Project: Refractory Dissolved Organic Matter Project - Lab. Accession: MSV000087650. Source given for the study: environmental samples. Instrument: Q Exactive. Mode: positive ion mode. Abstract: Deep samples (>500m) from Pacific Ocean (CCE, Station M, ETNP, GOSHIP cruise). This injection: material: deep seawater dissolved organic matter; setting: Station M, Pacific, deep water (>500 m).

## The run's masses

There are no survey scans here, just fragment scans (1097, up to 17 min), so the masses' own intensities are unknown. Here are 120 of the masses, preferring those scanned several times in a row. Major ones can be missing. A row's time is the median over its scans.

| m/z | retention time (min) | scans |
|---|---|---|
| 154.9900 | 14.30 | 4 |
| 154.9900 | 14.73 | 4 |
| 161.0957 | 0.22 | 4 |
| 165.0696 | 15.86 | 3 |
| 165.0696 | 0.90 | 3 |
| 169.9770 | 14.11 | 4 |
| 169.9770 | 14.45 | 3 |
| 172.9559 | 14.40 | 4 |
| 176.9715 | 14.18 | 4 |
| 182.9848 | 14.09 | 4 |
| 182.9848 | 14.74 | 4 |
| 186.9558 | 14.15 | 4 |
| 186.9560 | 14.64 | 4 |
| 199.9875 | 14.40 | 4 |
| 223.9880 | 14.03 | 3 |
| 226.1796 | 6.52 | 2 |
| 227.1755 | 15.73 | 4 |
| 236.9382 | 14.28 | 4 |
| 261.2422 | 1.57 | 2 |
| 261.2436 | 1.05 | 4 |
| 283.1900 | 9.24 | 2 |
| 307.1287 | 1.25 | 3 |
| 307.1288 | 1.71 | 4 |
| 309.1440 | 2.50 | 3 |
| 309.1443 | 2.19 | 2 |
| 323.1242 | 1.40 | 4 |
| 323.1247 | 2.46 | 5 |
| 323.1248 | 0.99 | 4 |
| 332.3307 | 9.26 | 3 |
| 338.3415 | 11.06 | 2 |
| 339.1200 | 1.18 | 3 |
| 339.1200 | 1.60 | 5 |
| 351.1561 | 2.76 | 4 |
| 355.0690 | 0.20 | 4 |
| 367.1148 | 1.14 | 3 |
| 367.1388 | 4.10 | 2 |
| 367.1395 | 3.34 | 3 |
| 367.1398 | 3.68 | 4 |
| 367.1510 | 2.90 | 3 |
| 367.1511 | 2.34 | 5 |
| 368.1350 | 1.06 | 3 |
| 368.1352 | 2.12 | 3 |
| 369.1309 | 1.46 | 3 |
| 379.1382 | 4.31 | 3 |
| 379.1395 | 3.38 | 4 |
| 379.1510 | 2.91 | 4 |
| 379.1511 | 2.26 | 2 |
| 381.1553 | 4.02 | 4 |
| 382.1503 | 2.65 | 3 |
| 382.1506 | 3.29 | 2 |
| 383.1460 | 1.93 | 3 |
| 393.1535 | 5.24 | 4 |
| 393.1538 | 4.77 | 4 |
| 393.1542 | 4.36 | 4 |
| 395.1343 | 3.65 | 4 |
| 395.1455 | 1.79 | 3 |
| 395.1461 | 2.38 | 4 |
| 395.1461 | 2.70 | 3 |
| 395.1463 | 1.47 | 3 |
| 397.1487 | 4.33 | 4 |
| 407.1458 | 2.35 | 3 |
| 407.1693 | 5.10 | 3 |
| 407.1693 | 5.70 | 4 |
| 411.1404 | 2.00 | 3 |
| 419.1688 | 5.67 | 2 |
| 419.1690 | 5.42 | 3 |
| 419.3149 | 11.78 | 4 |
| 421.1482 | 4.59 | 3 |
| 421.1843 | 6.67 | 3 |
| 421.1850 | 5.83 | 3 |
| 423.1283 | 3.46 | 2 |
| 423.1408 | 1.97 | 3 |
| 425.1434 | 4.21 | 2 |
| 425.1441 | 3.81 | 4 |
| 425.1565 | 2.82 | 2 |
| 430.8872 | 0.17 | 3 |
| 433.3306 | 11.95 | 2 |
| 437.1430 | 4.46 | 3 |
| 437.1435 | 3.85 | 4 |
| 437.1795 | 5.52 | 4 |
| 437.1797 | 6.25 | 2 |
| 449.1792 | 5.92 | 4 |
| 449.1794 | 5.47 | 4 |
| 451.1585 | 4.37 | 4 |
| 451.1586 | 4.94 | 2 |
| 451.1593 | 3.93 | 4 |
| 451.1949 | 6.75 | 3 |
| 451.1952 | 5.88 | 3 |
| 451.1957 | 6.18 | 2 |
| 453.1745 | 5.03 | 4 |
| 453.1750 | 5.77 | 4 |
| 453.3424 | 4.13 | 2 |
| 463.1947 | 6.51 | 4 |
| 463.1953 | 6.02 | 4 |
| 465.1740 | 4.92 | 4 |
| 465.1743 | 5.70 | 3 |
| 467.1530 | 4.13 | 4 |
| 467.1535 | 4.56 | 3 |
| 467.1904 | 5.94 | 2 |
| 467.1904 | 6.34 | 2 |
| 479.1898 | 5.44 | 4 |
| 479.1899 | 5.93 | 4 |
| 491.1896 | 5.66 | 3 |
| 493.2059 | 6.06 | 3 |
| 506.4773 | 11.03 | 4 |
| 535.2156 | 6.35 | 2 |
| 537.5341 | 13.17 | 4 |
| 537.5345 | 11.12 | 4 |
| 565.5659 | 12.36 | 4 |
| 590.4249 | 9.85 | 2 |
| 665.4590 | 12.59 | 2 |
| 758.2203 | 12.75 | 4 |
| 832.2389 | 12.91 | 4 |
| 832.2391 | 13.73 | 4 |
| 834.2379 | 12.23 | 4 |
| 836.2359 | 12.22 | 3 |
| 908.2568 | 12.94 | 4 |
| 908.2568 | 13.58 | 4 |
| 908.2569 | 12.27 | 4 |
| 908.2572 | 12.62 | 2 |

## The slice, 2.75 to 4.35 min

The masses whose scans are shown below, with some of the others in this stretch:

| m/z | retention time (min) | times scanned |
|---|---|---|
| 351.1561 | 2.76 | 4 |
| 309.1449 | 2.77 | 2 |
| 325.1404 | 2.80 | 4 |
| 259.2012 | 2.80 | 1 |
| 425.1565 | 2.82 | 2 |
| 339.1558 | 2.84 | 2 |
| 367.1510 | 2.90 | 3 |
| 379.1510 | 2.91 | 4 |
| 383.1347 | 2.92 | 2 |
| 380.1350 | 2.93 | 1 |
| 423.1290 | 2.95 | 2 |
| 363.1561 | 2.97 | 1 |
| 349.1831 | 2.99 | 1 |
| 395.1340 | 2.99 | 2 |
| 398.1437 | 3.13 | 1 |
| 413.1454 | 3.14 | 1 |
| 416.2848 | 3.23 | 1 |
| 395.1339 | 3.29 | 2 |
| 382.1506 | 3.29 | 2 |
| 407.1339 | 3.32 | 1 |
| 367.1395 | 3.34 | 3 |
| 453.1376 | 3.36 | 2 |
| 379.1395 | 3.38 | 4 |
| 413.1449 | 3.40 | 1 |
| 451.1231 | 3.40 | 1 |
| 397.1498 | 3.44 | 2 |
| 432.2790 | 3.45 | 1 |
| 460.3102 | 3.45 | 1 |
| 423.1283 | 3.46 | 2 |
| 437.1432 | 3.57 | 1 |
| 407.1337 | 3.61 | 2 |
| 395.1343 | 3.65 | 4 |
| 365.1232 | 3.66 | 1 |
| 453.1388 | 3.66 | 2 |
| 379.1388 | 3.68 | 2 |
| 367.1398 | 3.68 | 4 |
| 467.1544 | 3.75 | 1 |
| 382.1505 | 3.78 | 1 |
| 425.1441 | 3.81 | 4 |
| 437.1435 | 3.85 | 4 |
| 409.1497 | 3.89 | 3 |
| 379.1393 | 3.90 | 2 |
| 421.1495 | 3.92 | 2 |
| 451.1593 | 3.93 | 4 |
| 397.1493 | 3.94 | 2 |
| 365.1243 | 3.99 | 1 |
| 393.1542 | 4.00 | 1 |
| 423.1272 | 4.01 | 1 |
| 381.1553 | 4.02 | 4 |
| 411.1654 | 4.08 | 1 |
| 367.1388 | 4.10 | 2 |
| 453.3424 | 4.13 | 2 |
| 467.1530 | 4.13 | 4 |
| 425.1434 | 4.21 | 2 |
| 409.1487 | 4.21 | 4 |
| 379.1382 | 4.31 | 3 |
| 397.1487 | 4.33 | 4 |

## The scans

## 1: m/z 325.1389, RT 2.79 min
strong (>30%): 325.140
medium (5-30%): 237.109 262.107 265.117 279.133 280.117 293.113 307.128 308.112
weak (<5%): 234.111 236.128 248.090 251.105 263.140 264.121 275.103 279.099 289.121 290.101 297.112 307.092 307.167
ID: Ion C15H21N2O6+, likely [M+H]+ of C15H20N2O6; structure open. Estimated probability 0.78.
Assigned peaks: 234.111: C13H16NO3+ (loss of C2H5NO3) | 262.107: C14H16NO4+ (loss of CH5NO2) | 264.121: C14H18NO4+ (loss of CH3NO2) | 265.117: C13H17N2O4+ (loss of C2H4O2) | 275.103: C14H15N2O4+ | 279.133: C14H19N2O4+ (loss of CH2O2) | 280.117: C14H18NO5+ (loss of CH3NO) | 290.101: C15H16NO5+ (loss of H2O + NH3) | 293.113: C14H17N2O5+ (loss of CH4O) | 307.128: C15H19N2O5+ (loss of H2O) | 308.112: C15H18NO6+ (loss of NH3) | 325.140: C15H21N2O6+ (precursor)

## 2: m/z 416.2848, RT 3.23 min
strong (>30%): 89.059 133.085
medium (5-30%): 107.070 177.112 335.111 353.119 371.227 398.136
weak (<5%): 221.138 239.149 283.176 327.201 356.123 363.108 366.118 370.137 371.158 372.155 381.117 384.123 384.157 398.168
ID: Ion C18H42NO9+, likely [M+NH4]+ of C18H38O9; structure open. Estimated probability 0.91. Likely class: Organooxygen compounds.
Assigned peaks: 89.059: C4H9O2+ | 107.070: C4H11O3+ | 133.085: C6H13O3+ | 177.112: C8H17O4+ | 327.201: C14H31O8+ (loss of C4H11NO) | 371.227: C16H35O9+ (loss of C2H7N)

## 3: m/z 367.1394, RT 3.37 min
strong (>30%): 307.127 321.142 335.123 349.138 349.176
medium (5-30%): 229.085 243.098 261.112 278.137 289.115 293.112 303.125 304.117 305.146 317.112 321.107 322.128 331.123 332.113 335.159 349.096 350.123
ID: Ion formula probably C18H23O8+. A better scan would help confirm this.

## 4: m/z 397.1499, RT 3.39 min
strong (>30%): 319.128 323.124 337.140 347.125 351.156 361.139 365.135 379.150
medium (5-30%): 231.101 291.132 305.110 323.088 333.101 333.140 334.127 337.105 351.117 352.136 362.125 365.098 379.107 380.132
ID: Reads as metal adduct ion. Estimated probability 0.71.

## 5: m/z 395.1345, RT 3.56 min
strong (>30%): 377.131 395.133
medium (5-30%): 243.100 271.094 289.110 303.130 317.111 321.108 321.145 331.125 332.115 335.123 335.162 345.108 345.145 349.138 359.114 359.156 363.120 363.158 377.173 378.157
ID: Ion formula probably C19H23O9+. A better scan would help confirm this.

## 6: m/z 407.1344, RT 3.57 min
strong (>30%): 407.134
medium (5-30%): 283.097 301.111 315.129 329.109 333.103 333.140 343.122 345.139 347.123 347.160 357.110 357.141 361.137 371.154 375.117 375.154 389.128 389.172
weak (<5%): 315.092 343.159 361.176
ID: Ion formula probably C20H23O9+. A better scan would help confirm this.

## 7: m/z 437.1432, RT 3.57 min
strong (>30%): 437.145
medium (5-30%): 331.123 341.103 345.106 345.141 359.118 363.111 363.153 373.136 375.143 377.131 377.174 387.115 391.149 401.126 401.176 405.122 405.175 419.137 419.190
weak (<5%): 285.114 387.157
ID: Ion formula probably C21H25O10+. A better scan would help confirm this.

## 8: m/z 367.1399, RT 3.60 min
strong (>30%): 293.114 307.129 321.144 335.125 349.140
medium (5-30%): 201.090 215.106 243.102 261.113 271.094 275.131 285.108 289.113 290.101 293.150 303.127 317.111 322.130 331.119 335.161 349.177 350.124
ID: Ion formula probably C18H23O8+. A better scan would help confirm this.

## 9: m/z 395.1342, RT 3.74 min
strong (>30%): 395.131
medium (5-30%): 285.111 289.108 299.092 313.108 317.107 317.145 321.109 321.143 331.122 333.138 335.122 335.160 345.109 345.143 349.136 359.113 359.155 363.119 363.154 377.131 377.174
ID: The ion is C19H23O9+. A better scan would help confirm this.

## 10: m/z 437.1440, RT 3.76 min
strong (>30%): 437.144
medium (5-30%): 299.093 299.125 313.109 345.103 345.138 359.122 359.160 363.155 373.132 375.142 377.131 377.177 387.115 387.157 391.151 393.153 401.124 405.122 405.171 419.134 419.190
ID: Ion formula probably C21H25O10+. A better scan would help confirm this.

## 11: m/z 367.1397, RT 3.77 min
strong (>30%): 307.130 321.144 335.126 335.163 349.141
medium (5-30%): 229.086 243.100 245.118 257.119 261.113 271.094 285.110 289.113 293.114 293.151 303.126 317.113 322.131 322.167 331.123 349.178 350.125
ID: Ion formula probably C18H23O8+. A better scan would help confirm this.

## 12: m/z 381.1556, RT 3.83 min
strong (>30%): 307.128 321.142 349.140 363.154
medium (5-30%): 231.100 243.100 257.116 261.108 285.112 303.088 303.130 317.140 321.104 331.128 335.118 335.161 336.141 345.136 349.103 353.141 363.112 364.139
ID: Ion formula probably C19H25O8+. A better scan would help confirm this.

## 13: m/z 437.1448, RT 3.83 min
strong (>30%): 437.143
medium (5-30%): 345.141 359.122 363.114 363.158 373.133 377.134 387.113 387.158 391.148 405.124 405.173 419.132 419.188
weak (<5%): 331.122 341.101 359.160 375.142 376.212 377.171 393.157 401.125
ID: Ion formula probably C21H25O10+. A better scan would help confirm this.

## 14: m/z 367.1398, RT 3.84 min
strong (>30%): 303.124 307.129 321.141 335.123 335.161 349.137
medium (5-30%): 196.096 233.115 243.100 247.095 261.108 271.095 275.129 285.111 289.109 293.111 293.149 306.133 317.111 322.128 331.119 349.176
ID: Ion formula probably C18H23O8+. A better scan would help confirm this.

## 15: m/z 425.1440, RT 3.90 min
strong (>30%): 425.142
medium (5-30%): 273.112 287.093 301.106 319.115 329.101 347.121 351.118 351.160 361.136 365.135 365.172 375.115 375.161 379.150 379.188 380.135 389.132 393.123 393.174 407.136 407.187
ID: Ion formula probably C20H25O10+. A better scan would help confirm this.

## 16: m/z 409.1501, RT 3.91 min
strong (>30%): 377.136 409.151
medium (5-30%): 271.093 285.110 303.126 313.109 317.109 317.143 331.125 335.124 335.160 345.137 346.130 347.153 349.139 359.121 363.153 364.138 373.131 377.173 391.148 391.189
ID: No formula scored well. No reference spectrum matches.

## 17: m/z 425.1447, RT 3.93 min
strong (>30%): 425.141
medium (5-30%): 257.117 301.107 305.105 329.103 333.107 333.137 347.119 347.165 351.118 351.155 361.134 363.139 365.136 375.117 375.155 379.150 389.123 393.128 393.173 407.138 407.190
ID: Ion formula probably C20H25O10+. A better scan would help confirm this.

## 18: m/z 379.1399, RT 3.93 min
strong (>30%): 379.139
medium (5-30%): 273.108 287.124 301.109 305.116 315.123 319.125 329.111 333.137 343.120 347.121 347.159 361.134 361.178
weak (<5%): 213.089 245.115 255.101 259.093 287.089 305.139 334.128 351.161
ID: Ion formula probably C19H23O8+. A better scan would help confirm this.

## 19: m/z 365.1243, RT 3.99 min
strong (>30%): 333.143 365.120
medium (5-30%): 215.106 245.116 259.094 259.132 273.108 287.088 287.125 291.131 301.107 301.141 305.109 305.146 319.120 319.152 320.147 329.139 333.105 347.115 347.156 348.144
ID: Ion formula probably C18H21O8+. A better scan would help confirm this.

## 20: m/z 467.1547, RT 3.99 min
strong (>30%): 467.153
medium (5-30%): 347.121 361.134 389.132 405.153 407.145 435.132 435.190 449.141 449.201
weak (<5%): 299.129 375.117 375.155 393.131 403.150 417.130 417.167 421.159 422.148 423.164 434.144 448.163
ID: The ion is C22H27O11+. A better scan would help confirm this.

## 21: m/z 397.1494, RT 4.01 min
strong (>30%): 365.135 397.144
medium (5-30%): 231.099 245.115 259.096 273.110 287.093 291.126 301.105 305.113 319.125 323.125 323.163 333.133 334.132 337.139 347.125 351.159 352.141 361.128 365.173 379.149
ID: Neutral losses: 2 H2O to 361.128, CH2O2 + H2O to 333.133. No formula scored well. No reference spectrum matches.

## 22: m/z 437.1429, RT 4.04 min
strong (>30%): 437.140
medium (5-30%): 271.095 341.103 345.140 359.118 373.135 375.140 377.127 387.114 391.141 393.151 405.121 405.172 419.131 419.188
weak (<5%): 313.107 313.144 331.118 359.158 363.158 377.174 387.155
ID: The ion is C21H25O10+. A better scan would help confirm this.

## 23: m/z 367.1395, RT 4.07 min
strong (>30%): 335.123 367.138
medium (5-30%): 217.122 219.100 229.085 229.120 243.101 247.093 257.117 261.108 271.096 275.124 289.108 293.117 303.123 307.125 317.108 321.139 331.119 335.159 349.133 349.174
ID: Ion formula probably C18H23O8+. A better scan would help confirm this.

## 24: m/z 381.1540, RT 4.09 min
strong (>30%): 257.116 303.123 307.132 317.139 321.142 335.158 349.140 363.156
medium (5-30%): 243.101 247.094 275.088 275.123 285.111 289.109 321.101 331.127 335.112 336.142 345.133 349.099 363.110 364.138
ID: Neutral losses: 2 H2O to 345.133, C2H6O to 335.112. No formula scored well. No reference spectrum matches.

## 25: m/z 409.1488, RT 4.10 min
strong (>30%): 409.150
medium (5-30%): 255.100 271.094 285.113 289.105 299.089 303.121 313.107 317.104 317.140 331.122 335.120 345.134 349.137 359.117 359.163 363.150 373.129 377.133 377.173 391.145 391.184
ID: Ion formula probably C20H25O9+.

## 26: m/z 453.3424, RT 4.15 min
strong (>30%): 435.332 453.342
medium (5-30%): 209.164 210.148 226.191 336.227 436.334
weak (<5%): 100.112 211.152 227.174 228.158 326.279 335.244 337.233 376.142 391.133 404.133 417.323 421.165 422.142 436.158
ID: Tentatively O=C1CCCCC(=O)NCCCCCCNC(=O)CCCCC(=O)NCCCCCCN1 (C24H44N4O4, [M+H]+). Estimated probability 0.64. Likely class: Lactams.
Structure candidates for C24H44N4O4 [M+H]+, most likely first: O=C1CCCCC(=O)NCCCCCCNC(=O)CCCCC(=O)NCCCCCCN1 (64%) | O=C1CCCCCNC(=O)CCCCCNC(=O)CCCCCNC(=O)CCCCCN1 (8%) | none of these (28%)
Assigned peaks: 100.112: C6H14N+ | 209.164: C12H21N2O+ | 210.148: C12H20NO2+ | 226.191: C12H24N3O+ | 326.279: C18H36N3O2+ | 336.227: C18H30N3O3+ | 435.332: C24H43N4O3+ (loss of H2O) | 453.342: C24H45N4O4+ (precursor)

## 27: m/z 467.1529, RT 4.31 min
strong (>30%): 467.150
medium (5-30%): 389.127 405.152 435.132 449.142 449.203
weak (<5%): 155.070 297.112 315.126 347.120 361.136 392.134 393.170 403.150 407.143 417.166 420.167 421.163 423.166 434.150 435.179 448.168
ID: Neutral losses: H2O to 449.142. By mass alone: 155.070 C8H11O3+. No formula scored well. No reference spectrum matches.

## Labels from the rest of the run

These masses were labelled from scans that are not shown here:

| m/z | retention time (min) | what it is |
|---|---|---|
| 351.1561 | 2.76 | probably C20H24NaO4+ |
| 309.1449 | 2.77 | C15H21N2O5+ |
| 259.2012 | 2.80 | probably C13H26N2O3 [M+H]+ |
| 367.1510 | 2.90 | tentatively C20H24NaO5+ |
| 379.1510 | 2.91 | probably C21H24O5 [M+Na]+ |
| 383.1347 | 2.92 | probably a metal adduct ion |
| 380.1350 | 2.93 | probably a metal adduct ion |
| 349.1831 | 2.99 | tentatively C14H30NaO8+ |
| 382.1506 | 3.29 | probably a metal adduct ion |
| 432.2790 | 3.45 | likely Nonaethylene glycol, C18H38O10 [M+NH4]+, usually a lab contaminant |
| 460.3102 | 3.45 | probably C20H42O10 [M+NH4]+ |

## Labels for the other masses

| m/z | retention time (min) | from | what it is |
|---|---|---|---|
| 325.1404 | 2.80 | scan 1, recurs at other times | probably C15H20N2O6 [M+H]+ (perhaps background, or a peak's tail) |
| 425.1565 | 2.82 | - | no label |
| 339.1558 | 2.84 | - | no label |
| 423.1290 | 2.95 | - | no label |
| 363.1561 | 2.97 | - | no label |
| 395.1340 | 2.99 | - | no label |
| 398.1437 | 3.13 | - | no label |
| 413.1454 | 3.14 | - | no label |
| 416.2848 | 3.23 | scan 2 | probably C18H38O9 [M+NH4]+ |
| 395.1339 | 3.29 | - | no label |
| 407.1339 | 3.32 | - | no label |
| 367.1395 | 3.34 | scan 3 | tentatively C18H23O8+ |
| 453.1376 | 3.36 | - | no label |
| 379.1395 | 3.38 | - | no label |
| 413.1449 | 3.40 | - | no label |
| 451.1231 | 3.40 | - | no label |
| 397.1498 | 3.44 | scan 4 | probably a metal adduct ion |
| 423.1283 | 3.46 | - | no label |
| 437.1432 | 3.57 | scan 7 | tentatively C21H25O10+ |
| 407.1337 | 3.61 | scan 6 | tentatively C20H23O9+ |
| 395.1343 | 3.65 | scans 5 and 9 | tentatively C19H23O9+ |
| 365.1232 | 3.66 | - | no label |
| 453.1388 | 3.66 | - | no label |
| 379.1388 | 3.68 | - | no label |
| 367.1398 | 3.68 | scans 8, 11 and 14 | tentatively C18H23O8+ |
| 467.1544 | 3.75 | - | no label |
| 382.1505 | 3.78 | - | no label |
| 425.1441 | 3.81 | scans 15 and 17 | tentatively C20H25O10+ |
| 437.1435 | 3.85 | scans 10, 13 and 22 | tentatively C21H25O10+ |
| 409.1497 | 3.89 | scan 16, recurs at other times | no label (perhaps background, or a peak's tail) |
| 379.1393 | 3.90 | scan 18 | tentatively C19H23O8+ |
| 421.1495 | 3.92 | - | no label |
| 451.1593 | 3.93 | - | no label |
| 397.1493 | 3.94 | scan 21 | no label |
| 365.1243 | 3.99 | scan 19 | tentatively C18H21O8+ |
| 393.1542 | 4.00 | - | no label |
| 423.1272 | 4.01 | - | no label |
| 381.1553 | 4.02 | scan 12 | tentatively C19H25O8+ |
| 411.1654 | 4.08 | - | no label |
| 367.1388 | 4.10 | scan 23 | tentatively C18H23O8+ |
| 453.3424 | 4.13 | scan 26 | tentatively O=C1CCCCC(=O)NCCCCCCNC(=O)CCCCC(=O)NCCCCCCN1, C24H44N4O4 [M+H]+, usually a lab contaminant |
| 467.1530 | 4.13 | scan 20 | probably C22H27O11+ |
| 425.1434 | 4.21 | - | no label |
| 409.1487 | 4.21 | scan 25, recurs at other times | tentatively C20H25O9+ (perhaps background, or a peak's tail) |
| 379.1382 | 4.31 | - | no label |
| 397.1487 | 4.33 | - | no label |